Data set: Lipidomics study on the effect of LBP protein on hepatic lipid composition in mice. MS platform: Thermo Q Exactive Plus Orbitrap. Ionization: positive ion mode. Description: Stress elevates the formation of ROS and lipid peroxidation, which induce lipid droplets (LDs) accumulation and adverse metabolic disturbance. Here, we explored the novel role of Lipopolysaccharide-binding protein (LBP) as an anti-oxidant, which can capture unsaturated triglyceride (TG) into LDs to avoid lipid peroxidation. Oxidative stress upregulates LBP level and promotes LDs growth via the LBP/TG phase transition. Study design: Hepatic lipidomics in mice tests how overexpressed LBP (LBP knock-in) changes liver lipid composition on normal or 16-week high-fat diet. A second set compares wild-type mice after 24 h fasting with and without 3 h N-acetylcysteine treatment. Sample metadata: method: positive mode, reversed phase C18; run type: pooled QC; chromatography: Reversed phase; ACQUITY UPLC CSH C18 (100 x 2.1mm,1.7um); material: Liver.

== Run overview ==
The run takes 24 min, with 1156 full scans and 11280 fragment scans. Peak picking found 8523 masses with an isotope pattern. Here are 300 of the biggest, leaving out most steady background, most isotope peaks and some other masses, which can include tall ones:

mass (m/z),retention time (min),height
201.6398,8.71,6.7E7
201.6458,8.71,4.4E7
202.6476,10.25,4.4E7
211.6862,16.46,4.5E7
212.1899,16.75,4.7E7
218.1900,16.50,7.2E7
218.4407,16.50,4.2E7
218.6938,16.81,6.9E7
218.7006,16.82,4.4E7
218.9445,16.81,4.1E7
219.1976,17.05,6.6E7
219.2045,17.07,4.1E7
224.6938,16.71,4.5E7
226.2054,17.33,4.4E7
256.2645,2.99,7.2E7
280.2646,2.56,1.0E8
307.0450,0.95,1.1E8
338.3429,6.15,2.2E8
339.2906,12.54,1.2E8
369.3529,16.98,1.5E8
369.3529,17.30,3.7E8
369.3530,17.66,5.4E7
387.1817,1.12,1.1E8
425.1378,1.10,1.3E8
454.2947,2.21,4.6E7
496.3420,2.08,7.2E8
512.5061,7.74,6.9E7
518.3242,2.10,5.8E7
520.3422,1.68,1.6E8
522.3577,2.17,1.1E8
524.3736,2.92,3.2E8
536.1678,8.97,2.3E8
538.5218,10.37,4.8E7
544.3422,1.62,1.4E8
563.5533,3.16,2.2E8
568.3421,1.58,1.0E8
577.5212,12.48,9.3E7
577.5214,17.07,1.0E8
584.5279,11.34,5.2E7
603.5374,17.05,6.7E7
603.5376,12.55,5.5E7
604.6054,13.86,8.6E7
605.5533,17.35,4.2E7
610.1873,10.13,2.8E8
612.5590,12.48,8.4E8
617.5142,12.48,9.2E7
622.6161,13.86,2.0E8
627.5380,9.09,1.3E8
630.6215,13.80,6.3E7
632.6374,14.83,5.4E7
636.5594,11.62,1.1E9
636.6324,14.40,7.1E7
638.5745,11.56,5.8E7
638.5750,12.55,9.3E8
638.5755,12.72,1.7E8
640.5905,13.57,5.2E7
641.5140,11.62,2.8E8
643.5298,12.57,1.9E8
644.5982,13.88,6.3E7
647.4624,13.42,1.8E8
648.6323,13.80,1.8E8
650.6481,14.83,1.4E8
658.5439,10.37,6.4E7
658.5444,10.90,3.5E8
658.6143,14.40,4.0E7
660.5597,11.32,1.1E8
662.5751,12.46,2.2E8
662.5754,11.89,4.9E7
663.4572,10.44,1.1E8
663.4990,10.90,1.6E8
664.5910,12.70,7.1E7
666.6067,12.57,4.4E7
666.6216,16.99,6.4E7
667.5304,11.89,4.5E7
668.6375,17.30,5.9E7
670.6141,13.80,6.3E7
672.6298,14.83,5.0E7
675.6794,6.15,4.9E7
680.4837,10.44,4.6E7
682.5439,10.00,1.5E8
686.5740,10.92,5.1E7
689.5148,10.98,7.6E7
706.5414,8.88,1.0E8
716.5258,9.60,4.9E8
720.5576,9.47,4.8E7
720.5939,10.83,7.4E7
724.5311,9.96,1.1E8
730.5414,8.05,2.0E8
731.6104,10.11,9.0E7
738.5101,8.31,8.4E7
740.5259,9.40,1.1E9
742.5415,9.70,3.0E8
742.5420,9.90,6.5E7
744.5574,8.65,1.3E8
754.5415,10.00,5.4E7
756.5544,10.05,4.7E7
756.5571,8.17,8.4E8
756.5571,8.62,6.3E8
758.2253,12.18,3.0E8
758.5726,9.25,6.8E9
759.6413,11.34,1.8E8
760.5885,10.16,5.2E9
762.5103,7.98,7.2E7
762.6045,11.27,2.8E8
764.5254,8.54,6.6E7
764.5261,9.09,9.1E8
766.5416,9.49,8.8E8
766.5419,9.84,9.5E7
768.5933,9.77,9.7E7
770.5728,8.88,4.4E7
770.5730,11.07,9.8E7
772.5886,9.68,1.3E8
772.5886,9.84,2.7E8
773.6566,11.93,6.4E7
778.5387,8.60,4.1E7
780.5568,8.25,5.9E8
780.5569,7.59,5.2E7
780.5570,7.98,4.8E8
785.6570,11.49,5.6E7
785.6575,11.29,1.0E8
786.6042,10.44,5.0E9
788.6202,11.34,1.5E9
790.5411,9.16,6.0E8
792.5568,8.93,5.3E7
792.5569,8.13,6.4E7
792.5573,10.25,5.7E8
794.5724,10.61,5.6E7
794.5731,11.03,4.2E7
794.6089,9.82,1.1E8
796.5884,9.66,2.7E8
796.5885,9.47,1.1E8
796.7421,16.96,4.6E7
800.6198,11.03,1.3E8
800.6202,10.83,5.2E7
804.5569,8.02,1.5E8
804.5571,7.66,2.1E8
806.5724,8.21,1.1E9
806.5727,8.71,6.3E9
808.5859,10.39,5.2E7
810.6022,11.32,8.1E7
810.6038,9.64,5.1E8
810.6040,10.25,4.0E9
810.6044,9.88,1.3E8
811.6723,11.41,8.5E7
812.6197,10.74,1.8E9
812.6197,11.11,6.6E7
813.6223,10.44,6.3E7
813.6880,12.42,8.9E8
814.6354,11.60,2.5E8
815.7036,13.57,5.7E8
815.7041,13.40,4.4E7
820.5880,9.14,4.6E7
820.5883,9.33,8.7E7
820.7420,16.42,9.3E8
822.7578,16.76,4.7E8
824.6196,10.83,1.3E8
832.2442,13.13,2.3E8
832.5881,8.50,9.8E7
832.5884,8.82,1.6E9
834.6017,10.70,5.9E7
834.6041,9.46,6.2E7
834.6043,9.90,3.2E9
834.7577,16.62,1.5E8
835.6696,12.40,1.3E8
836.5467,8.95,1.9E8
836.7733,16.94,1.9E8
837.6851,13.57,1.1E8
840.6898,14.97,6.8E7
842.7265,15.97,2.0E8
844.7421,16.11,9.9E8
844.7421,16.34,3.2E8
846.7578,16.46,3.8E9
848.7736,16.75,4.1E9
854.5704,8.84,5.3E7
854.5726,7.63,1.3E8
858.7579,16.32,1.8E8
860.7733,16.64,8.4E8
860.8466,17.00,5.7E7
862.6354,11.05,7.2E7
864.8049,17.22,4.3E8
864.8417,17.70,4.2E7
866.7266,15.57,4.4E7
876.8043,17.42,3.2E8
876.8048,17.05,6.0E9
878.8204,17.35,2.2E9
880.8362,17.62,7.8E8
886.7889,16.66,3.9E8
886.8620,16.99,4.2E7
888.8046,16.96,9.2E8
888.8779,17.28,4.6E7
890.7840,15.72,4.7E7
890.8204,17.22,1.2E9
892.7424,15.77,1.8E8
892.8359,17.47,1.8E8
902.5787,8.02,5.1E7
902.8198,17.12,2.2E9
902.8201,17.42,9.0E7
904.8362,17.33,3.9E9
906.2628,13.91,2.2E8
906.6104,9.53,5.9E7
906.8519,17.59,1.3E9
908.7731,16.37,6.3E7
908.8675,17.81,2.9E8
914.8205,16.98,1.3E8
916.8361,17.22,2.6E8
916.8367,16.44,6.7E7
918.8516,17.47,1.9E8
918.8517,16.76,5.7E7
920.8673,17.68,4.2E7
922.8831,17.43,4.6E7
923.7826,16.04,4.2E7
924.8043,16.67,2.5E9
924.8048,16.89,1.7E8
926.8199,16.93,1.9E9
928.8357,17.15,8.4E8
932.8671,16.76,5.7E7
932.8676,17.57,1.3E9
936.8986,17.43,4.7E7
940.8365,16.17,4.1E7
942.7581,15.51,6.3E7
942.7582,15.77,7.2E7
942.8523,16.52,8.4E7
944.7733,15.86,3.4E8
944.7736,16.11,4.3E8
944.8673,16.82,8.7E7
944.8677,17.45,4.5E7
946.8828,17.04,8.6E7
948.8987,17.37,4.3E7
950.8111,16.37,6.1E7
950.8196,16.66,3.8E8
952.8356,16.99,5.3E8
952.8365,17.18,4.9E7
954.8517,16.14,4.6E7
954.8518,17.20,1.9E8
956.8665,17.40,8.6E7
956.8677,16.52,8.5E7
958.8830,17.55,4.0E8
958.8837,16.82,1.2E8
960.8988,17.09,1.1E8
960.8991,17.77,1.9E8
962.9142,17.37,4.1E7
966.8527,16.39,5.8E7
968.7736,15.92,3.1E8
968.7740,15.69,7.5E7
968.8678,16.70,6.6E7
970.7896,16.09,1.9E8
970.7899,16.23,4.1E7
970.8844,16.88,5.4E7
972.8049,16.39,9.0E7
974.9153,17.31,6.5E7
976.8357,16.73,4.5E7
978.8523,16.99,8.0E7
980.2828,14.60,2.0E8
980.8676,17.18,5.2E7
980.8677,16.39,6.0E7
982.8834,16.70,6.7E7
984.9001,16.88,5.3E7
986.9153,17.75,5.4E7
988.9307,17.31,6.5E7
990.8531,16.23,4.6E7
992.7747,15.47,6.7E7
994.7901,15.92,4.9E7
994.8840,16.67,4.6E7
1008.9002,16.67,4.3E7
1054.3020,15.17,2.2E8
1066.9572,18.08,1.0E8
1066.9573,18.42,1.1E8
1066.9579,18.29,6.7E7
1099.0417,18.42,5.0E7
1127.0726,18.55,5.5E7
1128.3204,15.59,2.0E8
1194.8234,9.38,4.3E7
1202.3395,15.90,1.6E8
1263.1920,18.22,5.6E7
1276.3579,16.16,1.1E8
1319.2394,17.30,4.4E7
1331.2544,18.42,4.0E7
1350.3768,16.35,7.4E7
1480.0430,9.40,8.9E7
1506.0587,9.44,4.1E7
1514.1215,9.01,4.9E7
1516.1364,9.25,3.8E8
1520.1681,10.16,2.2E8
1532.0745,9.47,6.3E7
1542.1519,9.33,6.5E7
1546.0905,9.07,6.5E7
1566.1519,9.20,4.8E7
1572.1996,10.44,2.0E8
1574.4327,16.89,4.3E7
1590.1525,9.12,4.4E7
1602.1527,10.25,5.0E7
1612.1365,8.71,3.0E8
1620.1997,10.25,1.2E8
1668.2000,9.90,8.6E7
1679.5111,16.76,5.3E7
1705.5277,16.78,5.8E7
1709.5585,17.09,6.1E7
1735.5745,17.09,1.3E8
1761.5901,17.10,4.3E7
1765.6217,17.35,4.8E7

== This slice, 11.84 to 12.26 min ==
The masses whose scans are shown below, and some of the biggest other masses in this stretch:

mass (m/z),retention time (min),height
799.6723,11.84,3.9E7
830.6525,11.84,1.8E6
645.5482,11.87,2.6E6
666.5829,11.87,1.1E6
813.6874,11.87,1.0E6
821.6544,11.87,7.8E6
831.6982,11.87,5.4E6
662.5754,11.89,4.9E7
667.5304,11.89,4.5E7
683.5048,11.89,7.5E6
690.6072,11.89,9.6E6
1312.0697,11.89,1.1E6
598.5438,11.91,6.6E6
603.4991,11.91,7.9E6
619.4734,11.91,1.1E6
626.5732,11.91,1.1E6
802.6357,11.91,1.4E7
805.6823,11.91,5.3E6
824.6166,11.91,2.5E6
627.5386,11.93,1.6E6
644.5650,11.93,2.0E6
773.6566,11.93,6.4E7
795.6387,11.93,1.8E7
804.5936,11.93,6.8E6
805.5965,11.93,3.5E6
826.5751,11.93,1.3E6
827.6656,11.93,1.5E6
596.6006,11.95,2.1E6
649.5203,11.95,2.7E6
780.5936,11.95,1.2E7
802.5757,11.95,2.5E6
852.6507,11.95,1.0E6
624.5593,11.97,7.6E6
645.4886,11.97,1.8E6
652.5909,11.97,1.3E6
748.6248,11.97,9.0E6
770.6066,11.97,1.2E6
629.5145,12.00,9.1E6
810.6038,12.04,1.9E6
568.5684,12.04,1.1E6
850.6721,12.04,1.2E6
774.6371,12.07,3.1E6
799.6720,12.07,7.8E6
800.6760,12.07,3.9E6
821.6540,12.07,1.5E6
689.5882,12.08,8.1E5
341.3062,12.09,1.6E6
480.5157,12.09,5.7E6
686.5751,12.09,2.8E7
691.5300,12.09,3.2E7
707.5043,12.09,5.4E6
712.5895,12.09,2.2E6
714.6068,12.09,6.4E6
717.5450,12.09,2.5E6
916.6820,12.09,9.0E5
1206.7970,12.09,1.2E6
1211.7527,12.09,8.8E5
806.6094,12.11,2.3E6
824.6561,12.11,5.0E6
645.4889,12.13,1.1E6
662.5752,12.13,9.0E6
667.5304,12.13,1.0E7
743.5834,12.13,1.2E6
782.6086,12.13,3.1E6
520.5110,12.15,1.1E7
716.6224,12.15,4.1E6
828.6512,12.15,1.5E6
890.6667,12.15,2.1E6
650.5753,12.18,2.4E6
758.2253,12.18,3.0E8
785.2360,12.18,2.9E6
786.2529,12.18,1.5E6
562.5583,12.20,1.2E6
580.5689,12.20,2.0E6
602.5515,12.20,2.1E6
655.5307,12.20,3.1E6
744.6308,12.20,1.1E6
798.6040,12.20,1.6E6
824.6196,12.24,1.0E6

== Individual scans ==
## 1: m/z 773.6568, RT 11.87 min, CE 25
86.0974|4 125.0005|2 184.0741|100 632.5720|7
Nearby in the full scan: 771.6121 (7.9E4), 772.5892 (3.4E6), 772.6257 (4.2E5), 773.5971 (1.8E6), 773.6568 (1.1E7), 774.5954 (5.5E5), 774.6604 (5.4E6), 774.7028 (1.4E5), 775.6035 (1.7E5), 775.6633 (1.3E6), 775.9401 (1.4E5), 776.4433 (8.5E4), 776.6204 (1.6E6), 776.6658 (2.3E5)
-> Fragment formulas: 184.0741 C5H15NO4P+, 86.0974 C5H12N+. Lipid SM 39:1;O2 (C44H89N2O6P, [M+H]+); chains and positions are not fixed.

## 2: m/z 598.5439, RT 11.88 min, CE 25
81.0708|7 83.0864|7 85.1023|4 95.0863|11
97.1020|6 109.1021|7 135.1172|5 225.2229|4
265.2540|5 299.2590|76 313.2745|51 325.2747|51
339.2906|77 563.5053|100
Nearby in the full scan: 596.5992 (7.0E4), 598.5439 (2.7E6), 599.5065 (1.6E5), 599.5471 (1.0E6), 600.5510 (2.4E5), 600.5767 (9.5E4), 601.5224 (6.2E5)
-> Assigned ions: 109.1021 C8H13+, 95.0863 C7H11+, 83.0864 C6H11+. diacylglycerol; DG 33:1; C36H68O5; [M+NH4]+. Sum composition; the individual chains are not resolved.

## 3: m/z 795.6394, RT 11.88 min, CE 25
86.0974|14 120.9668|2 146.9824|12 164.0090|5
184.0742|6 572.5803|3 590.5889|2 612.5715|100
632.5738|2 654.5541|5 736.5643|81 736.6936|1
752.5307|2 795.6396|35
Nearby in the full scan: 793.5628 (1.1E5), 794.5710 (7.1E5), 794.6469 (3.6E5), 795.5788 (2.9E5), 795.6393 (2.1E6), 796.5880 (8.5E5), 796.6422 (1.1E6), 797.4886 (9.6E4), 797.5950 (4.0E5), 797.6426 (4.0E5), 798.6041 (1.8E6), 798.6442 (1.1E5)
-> Comes out with scan 1, and the two masses fit one molecule, C44H89N2O6P, as [M+H]+ there and [M+Na]+ here. That would make the ion C44H89N2NaO6P+.

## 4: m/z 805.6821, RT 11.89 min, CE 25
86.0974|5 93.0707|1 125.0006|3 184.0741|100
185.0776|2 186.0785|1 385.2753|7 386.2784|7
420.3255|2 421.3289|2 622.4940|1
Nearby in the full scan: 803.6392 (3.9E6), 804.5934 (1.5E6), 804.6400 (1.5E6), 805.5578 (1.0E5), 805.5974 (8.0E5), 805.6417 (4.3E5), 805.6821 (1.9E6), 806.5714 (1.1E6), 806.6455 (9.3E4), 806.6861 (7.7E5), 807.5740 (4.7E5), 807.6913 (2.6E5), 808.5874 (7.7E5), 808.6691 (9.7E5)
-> Fragments: 184.0741 C5H15NO4P+, 86.0974 C5H12N+. Tentative composition C45H94N2O7P+.

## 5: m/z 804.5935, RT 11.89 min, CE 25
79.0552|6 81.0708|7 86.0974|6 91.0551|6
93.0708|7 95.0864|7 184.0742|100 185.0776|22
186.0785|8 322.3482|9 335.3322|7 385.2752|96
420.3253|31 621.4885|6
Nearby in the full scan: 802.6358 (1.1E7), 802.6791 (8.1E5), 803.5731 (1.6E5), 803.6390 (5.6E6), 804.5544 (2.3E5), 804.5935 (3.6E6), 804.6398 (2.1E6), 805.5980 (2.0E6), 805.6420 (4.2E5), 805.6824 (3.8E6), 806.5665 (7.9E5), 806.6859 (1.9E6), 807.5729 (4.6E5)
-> Assigned product ions: 385.2752 C18H42O6P+, 322.3482 C22H44N+, 184.0742 C5H15NO4P+, 95.0864 C7H11+, 93.0708 C7H9+, 81.0708 C6H9+. Composition C47H83NO7P+; not identified further. Likely class: Glycerophospholipids.

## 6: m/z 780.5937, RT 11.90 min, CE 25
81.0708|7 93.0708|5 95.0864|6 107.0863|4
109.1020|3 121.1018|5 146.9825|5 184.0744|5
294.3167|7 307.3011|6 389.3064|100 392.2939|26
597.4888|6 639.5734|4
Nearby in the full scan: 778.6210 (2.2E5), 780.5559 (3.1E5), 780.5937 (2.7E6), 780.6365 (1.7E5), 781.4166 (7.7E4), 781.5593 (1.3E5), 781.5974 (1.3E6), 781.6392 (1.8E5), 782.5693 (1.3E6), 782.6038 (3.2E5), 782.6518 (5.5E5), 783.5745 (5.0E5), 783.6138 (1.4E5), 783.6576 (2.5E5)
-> Peaks explained: 95.0864 C7H11+, 81.0708 C6H9+. Composition C45H83NO7P+; not identified further.

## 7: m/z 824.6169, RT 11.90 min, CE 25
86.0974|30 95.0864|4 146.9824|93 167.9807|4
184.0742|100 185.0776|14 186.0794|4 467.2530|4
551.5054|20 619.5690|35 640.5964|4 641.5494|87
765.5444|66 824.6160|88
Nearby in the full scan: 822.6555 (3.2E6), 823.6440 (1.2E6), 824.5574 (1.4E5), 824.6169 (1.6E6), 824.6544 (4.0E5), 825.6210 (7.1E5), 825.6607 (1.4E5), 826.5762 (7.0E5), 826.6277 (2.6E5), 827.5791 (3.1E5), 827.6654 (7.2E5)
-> Neutral losses: C3H9N to 765.5444. Assigned product ions: 765.5444 C42H79NaO8P+, 551.5054 C33H68NaO4+, 146.9824 C2H5NaO4P+, 86.0974 C5H12N+. Tentative composition C45H88NNaO8P+. Likely class: Glycerophospholipids.

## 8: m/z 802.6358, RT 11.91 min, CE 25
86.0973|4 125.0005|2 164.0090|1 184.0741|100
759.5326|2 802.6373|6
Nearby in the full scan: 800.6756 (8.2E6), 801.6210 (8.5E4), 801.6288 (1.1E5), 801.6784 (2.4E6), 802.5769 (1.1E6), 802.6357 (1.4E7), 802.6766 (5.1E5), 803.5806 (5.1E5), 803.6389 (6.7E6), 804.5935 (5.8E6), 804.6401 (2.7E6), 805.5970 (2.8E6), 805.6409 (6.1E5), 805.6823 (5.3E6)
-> Peaks explained: 184.0741 C5H15NO4P+, 86.0973 C5H12N+. Fragments are those of a phosphatidylcholine. Mass fits PC 37:1, C45H88NO8P, as [M+H]+.

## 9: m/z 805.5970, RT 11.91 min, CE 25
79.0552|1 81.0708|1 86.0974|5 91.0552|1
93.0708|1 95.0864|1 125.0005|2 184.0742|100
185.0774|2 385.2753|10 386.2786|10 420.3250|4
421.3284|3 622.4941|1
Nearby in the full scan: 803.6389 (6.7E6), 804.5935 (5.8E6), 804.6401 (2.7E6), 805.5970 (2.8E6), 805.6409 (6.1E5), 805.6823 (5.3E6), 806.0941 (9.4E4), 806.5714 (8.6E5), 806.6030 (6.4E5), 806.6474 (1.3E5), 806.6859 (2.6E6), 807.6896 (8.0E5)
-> Composition C47H83NO7P+; not identified further. Likely class: Glycerophospholipids. The selected precursor is its M+1 isotope peak. The spectrum may be mixed.

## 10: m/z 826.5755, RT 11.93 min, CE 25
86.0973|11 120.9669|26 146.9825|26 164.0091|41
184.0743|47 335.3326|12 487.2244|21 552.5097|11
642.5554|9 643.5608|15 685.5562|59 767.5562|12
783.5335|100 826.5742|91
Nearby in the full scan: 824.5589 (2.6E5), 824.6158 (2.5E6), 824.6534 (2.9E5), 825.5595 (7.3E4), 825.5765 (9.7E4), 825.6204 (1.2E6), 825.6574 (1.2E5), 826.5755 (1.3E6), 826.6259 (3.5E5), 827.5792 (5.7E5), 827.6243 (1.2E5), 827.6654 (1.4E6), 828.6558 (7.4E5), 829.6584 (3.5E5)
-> Neutral losses: C2H8NO4P to 685.5562. Tentative composition C44H86KNO8P+. This ion alone may not settle the call.

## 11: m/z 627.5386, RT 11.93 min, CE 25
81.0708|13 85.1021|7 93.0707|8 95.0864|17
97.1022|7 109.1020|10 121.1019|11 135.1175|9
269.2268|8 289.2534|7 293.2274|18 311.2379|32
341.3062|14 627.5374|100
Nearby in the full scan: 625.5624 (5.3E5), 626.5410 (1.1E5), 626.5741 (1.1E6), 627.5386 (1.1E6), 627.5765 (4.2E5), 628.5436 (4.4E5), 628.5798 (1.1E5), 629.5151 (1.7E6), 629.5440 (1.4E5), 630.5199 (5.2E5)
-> Tentative composition C41H71O4+. Likely class: Glycerolipids.

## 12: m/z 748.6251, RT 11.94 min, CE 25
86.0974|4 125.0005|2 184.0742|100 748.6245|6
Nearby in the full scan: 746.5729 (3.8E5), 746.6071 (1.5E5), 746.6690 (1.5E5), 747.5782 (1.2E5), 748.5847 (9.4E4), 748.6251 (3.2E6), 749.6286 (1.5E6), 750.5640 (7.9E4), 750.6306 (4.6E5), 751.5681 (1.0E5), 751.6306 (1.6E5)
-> Lipid PC O-34:0 (C42H86NO7P, [M+H]+); chains and positions are not fixed.

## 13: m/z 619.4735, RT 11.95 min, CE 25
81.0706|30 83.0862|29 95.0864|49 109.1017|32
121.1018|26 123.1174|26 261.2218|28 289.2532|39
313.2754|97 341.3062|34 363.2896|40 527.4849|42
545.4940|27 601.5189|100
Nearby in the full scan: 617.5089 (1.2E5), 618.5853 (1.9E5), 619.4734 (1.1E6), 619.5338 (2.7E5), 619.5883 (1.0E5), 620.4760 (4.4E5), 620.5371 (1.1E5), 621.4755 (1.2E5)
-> Appears at about the same time as scan 2, and the two masses fit one molecule, C36H68O5, as [M+NH4]+ there and [M+K]+ here. The ion is then C36H68KO5+.

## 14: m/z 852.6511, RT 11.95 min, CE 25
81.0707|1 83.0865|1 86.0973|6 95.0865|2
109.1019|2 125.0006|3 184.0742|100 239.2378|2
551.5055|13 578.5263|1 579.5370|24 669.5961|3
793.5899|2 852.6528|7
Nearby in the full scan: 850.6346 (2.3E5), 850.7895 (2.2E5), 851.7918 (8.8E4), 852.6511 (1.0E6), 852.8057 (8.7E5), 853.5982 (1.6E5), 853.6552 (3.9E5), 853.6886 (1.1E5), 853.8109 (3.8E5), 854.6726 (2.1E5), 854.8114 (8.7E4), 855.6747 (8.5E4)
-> Tentative composition C49H91NO8P+.

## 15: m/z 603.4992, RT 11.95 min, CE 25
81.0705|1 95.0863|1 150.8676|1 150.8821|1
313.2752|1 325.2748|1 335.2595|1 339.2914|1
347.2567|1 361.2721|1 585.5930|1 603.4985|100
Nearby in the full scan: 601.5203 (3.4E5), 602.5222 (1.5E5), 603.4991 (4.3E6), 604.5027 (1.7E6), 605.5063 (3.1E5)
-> Comes out with scan 2, and the two masses fit one molecule, C36H68O5, as [M+NH4]+ there and [M+Na]+ here. So this ion is probably C36H68NaO5+.

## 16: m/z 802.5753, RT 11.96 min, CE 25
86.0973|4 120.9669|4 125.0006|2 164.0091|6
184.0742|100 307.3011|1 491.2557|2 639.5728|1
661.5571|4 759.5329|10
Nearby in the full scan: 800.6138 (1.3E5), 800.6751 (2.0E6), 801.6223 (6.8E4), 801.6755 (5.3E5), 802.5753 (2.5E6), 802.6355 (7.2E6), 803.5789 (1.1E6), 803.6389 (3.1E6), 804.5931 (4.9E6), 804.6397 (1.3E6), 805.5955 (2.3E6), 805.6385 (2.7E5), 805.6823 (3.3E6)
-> Composition C45H82NNaO7P+; not identified further. Likely class: Glycerophospholipids. This ion alone may not settle the call.

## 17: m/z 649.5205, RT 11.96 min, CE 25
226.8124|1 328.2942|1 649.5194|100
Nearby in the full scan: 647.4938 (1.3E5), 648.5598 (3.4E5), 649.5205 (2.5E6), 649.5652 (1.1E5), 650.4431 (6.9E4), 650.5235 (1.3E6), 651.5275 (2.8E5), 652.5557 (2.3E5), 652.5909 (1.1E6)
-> Tentative composition C41H70NaO4+. This ion alone may not settle the call.

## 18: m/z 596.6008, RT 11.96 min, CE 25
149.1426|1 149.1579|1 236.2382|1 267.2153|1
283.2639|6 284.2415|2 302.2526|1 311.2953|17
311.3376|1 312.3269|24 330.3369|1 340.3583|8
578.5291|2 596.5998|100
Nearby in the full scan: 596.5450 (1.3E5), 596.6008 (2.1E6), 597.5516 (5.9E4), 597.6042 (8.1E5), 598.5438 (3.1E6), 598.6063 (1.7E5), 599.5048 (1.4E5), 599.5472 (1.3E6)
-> Tentative composition C38H78NO3+. The call may need more than this one scan.

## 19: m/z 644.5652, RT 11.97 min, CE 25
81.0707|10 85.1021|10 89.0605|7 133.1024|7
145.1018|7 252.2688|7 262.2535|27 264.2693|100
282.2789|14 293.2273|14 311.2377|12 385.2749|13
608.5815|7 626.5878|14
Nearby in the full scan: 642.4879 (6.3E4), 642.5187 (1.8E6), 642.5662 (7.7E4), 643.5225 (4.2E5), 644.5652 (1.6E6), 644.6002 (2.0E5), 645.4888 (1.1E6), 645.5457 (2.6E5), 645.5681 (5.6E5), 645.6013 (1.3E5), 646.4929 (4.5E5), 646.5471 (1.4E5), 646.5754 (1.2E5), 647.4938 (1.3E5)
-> Tentative composition C41H74NO4+. This ion alone may not settle the call.

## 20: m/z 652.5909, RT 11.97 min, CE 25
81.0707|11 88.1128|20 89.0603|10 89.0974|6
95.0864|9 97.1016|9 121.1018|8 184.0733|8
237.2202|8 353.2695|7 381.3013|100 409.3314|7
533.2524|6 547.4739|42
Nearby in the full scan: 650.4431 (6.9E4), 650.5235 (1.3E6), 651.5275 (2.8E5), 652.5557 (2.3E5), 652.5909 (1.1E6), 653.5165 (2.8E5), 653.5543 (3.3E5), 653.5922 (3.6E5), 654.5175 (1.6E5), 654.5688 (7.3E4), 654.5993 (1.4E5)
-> Fragments: 97.1016 C7H13+, 81.0707 C6H9+. Tentative composition C40H78NO5+.

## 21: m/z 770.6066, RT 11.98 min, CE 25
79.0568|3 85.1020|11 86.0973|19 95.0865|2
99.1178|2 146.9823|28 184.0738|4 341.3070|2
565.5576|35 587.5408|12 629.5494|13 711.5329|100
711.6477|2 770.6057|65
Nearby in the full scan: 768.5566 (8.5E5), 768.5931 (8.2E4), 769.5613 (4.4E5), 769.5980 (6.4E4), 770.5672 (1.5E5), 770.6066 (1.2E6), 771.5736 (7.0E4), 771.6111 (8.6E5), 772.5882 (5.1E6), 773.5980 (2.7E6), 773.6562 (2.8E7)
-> Likely the lipid PC O-34:0 (C42H86NO7P, [M+Na]+). This ion alone may not settle the call.

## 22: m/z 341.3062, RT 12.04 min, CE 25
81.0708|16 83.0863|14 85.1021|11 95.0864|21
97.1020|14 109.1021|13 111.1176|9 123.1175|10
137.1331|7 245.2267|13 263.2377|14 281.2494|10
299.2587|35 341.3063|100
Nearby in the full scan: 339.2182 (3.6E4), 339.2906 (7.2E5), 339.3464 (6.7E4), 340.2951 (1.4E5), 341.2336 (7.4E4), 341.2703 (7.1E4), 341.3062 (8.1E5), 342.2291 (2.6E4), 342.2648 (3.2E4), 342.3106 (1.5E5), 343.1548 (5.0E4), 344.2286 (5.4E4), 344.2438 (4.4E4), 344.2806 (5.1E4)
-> Fragment formulas: 97.1020 C7H13+, 95.0864 C7H11+, 83.0863 C6H11+, 81.0708 C6H9+. Composition C21H41O3+; not identified further. May be an in-source fragment.

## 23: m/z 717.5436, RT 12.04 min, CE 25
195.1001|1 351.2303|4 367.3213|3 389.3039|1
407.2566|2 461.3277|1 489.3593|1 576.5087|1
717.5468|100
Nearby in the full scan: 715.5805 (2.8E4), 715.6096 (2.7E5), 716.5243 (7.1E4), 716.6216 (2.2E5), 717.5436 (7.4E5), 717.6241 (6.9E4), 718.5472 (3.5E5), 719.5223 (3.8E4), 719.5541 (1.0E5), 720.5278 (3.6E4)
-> Composition C45H74NaO5+; not identified further. This ion alone may not settle the call.

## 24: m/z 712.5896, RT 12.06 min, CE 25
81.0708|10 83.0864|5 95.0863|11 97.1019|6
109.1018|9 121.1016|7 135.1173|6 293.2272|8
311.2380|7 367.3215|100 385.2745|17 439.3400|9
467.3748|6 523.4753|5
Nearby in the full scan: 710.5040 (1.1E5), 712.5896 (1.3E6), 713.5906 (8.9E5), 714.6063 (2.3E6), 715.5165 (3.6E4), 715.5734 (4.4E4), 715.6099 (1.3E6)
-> Peaks explained: 95.0863 C7H11+, 81.0708 C6H9+. [M+NH4]+ of DG 20:1_22:6, C45H74O5 (rule-based lipid annotation).

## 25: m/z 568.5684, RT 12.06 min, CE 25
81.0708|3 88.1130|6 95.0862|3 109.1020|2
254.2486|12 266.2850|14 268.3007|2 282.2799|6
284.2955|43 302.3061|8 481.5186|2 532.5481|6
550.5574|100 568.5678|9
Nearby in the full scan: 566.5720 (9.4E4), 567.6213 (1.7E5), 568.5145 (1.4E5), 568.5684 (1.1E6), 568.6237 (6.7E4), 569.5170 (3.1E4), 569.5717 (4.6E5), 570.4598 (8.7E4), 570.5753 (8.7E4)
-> Tentative composition C36H74NO3+. The call may need more than this one scan.

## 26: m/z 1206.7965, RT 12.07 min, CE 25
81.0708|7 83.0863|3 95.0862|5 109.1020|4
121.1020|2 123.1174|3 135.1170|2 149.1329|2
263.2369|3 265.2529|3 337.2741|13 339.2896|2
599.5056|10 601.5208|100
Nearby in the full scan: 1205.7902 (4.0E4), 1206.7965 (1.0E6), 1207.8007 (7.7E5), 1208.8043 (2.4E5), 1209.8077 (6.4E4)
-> Tentative composition C63H118NO16P2+. This ion alone may not settle the call. Some main peaks are unassigned, so the spectrum may be mixed.

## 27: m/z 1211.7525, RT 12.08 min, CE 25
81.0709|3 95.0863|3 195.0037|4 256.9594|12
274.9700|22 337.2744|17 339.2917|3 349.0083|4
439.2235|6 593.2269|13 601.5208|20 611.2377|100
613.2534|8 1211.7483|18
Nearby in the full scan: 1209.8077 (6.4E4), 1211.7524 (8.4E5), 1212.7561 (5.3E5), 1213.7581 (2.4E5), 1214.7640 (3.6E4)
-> Tentative composition C63H114NaO16P2+. This ion alone may not settle the call. Some main peaks are unassigned, so the spectrum may be mixed.

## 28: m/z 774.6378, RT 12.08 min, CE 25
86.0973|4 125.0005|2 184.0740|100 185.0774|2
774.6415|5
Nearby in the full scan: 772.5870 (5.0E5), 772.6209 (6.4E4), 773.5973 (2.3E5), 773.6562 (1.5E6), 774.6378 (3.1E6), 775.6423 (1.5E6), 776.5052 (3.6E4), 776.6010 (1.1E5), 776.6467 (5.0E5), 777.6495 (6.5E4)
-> Lipid PC O-36:1 (C44H88NO7P, [M+H]+); chains and positions are not fixed. This scan alone may not settle the call.

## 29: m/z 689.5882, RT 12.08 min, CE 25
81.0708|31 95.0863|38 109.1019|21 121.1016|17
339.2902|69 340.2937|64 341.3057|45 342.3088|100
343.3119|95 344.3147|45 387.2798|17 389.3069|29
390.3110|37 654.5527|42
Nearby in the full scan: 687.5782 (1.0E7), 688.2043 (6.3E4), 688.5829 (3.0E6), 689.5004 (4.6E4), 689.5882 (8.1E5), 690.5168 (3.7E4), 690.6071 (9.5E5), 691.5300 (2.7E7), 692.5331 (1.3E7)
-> Neutral losses: H2O + NH3 to 654.5527. Fragments with one fitting formula: 109.1019 C8H13+, 95.0863 C7H11+, 81.0708 C6H9+. No formula scored well. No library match.

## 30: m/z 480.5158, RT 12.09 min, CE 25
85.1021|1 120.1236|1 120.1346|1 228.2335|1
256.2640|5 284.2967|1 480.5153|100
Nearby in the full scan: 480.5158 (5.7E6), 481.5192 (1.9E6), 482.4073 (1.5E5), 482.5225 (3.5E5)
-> Composition C32H66NO+; not identified further. This scan alone may not settle the call.

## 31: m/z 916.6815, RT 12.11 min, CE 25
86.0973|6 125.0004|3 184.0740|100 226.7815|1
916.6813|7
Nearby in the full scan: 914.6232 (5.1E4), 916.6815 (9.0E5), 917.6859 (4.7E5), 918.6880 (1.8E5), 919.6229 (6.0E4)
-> Likely formula C54H94NO8P ([M+H]+, ion C54H95NO8P+). Likely class: Glycerophospholipids.

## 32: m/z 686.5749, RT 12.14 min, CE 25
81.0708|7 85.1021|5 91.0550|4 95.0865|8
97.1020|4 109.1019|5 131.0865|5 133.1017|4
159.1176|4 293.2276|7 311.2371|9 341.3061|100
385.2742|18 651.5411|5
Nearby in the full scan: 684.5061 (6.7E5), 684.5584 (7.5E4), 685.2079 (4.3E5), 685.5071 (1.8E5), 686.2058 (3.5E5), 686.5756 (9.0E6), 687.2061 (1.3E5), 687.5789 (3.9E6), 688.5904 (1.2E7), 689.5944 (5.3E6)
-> The fragments point to diacylglycerol: DG 18:0_22:6, C43H72O5, [M+NH4]+. Double-bond positions are not determined.

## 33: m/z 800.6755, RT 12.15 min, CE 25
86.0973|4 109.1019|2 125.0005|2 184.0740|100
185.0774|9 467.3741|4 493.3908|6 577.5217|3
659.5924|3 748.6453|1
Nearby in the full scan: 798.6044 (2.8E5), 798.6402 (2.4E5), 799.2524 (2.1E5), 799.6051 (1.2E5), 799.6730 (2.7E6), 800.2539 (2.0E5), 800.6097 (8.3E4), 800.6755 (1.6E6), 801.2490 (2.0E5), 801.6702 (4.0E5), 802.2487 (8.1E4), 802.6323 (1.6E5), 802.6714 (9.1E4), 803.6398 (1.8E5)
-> Lipid SM 41:2;O2 (C46H91N2O6P, [M+H]+); chains and positions are not fixed. The selected precursor is its M+1 isotope peak.

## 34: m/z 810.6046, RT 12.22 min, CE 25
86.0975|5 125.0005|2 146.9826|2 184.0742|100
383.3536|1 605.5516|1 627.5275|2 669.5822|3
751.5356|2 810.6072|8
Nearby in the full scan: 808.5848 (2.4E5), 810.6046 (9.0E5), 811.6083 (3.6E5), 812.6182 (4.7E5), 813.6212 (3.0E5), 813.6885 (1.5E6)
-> Fragments: 184.0742 C5H15NO4P+, 86.0975 C5H12N+. Likely formula C46H84NO8P ([M+H]+, ion C46H85NO8P+). Likely class: Glycerophospholipids.

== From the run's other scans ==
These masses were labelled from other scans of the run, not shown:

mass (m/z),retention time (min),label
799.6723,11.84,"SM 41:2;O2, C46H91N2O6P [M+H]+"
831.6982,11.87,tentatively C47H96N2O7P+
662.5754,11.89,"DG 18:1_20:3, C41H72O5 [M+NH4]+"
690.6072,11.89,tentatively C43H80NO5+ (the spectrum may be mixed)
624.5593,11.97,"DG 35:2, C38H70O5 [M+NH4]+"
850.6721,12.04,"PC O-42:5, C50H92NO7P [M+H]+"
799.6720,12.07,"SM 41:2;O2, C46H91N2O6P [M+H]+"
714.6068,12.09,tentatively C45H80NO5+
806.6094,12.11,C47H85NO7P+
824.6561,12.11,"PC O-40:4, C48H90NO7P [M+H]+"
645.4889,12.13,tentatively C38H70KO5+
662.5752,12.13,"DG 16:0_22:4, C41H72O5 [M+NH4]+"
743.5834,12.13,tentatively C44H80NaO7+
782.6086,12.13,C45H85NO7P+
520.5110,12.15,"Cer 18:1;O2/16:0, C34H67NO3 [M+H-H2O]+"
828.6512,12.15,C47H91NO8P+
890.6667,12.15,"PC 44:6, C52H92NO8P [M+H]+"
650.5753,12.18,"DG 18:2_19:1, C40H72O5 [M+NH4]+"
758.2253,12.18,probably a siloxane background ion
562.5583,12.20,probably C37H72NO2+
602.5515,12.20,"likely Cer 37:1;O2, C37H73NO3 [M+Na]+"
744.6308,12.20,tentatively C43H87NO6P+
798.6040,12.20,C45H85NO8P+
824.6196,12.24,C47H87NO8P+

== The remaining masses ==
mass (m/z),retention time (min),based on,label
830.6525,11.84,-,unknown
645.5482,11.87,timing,probably [M+H]+ of the molecule that gives 662.5754 (DG 18:1_20:3)
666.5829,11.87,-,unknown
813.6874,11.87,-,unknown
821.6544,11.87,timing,probably [M+Na]+ of the molecule that gives 799.6723 (SM 41:2;O2)
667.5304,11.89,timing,probably [M+Na]+ of the molecule that gives 662.5754 (DG 18:1_20:3)
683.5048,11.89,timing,probably [M+K]+ of the molecule that gives 662.5754 (DG 18:1_20:3)
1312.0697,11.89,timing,probably [2M+Na]+ of the molecule that gives 662.5754 (DG 18:1_20:3)
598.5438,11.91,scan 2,"DG 33:1, C36H68O5 [M+NH4]+"
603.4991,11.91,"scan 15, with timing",probably [M+Na]+ of the molecule that gives 598.5438 (DG 33:1)
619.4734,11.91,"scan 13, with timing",probably [M+K]+ of the molecule that gives 598.5438 (DG 33:1)
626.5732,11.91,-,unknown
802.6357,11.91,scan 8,"PC 37:1, C45H88NO8P [M+H]+"
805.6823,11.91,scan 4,tentatively C45H94N2O7P+
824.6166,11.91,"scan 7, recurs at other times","tentatively C45H88NNaO8P+ (perhaps background, or a peak's tail)"
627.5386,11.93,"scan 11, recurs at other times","tentatively C41H71O4+ (perhaps background, or a peak's tail)"
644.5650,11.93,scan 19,tentatively C41H74NO4+
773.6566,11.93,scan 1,"SM 39:1;O2, C44H89N2O6P [M+H]+"
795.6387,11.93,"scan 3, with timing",probably [M+Na]+ of the molecule that gives 773.6566 (SM 39:1;O2)
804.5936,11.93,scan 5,C47H83NO7P+
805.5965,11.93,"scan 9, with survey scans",probably an isotope peak of 804.5936
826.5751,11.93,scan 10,tentatively C44H86KNO8P+
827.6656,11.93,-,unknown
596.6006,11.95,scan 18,tentatively C38H78NO3+
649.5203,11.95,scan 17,tentatively C41H70NaO4+
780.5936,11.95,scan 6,probably C45H83NO7P+
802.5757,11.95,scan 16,probably C45H82NNaO7P+
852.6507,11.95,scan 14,tentatively C49H91NO8P+
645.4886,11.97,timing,probably [M+K]+ of the molecule that gives 624.5593 (DG 35:2)
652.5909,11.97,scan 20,tentatively C40H78NO5+
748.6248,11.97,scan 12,"PC O-34:0, C42H86NO7P [M+H]+"
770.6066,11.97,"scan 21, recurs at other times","likely PC O-34:0, C42H86NO7P [M+Na]+ (perhaps background, or a peak's tail)"
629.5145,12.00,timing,probably [M+Na]+ of the molecule that gives 624.5593 (DG 35:2)
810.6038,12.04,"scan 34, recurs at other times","probably C46H84NO8P [M+H]+ (perhaps background, or a peak's tail)"
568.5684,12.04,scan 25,tentatively C36H74NO3+
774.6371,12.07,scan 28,"likely PC O-36:1, C44H88NO7P [M+H]+"
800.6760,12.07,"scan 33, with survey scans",probably an isotope peak of 799.6720
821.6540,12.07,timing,probably [M+Na]+ of the molecule that gives 799.6720 (SM 41:2;O2)
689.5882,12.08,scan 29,unknown
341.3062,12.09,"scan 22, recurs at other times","C21H41O3+ (perhaps background, or a peak's tail)"
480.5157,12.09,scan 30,probably C32H66NO+
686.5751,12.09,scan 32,"DG 18:0_22:6, C43H72O5 [M+NH4]+"
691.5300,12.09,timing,probably [M+Na]+ of the molecule that gives 686.5751 (DG 18:0_22:6)
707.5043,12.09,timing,probably [M+K]+ of the molecule that gives 686.5751 (DG 18:0_22:6)
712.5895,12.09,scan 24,"DG 20:1_22:6, C45H74O5 [M+NH4]+"
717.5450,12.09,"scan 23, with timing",probably [M+Na]+ of the molecule that gives 712.5895 (DG 20:1_22:6)
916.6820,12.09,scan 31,probably C54H94NO8P [M+H]+
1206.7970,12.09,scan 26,tentatively C63H118NO16P2+ (the spectrum may be mixed)
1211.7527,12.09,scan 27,tentatively C63H114NaO16P2+ (the spectrum may be mixed)
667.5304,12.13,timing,probably [M+Na]+ of the molecule that gives 662.5752 (DG 16:0_22:4)
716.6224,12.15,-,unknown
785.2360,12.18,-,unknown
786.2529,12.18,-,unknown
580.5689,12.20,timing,probably [M+H]+ of the molecule that gives 602.5515 (likely Cer 37:1;O2)
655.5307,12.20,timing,probably [M+Na]+ of the molecule that gives 650.5753 (DG 18:2_19:1)

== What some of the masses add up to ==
- At 11.84 min, 2 masses probably come from one molecule, SM 41:2;O2 (C46H91N2O6P): 799.6723 [M+H]+ and 821.6544 [M+Na]+.
- At 11.89 min, 5 masses probably come from one molecule, DG 18:1_20:3 (C41H72O5): 662.5754 [M+NH4]+, 645.5482 [M+H]+, 667.5304 [M+Na]+, 683.5048 [M+K]+ and 1312.0697 [2M+Na]+.
- At 11.91 min, 3 masses probably come from one molecule, DG 33:1 (C36H68O5): 598.5438 [M+NH4]+, 603.4991 [M+Na]+ and 619.4734 [M+K]+.
- At 11.93 min, 2 masses probably come from one molecule, SM 39:1;O2 (C44H89N2O6P): 773.6566 [M+H]+ and 795.6387 [M+Na]+.
- At 11.97 min, 3 masses probably come from one molecule, DG 35:2 (C38H70O5): 624.5593 [M+NH4]+, 629.5145 [M+Na]+ and 645.4886 [M+K]+.
- At 12.07 min, 2 masses probably come from one molecule, SM 41:2;O2 (C46H91N2O6P): 799.6720 [M+H]+ and 821.6540 [M+Na]+.
- At 12.09 min, 3 masses probably come from one molecule, DG 18:0_22:6 (C43H72O5): 686.5751 [M+NH4]+, 691.5300 [M+Na]+ and 707.5043 [M+K]+.
- At 12.09 min, 2 masses probably come from one molecule, DG 20:1_22:6 (C45H74O5): 712.5895 [M+NH4]+ and 717.5450 [M+Na]+.
- At 12.13 min, 2 masses probably come from one molecule, DG 16:0_22:4 (C41H72O5): 662.5752 [M+NH4]+ and 667.5304 [M+Na]+.
- At 12.18 min, 2 masses probably come from one molecule, DG 18:2_19:1 (C40H72O5): 650.5753 [M+NH4]+ and 655.5307 [M+Na]+.
- At 12.20 min, 2 masses probably come from one molecule, likely Cer 37:1;O2 (C37H73NO3): 602.5515 [M+Na]+ and 580.5689 [M+H]+.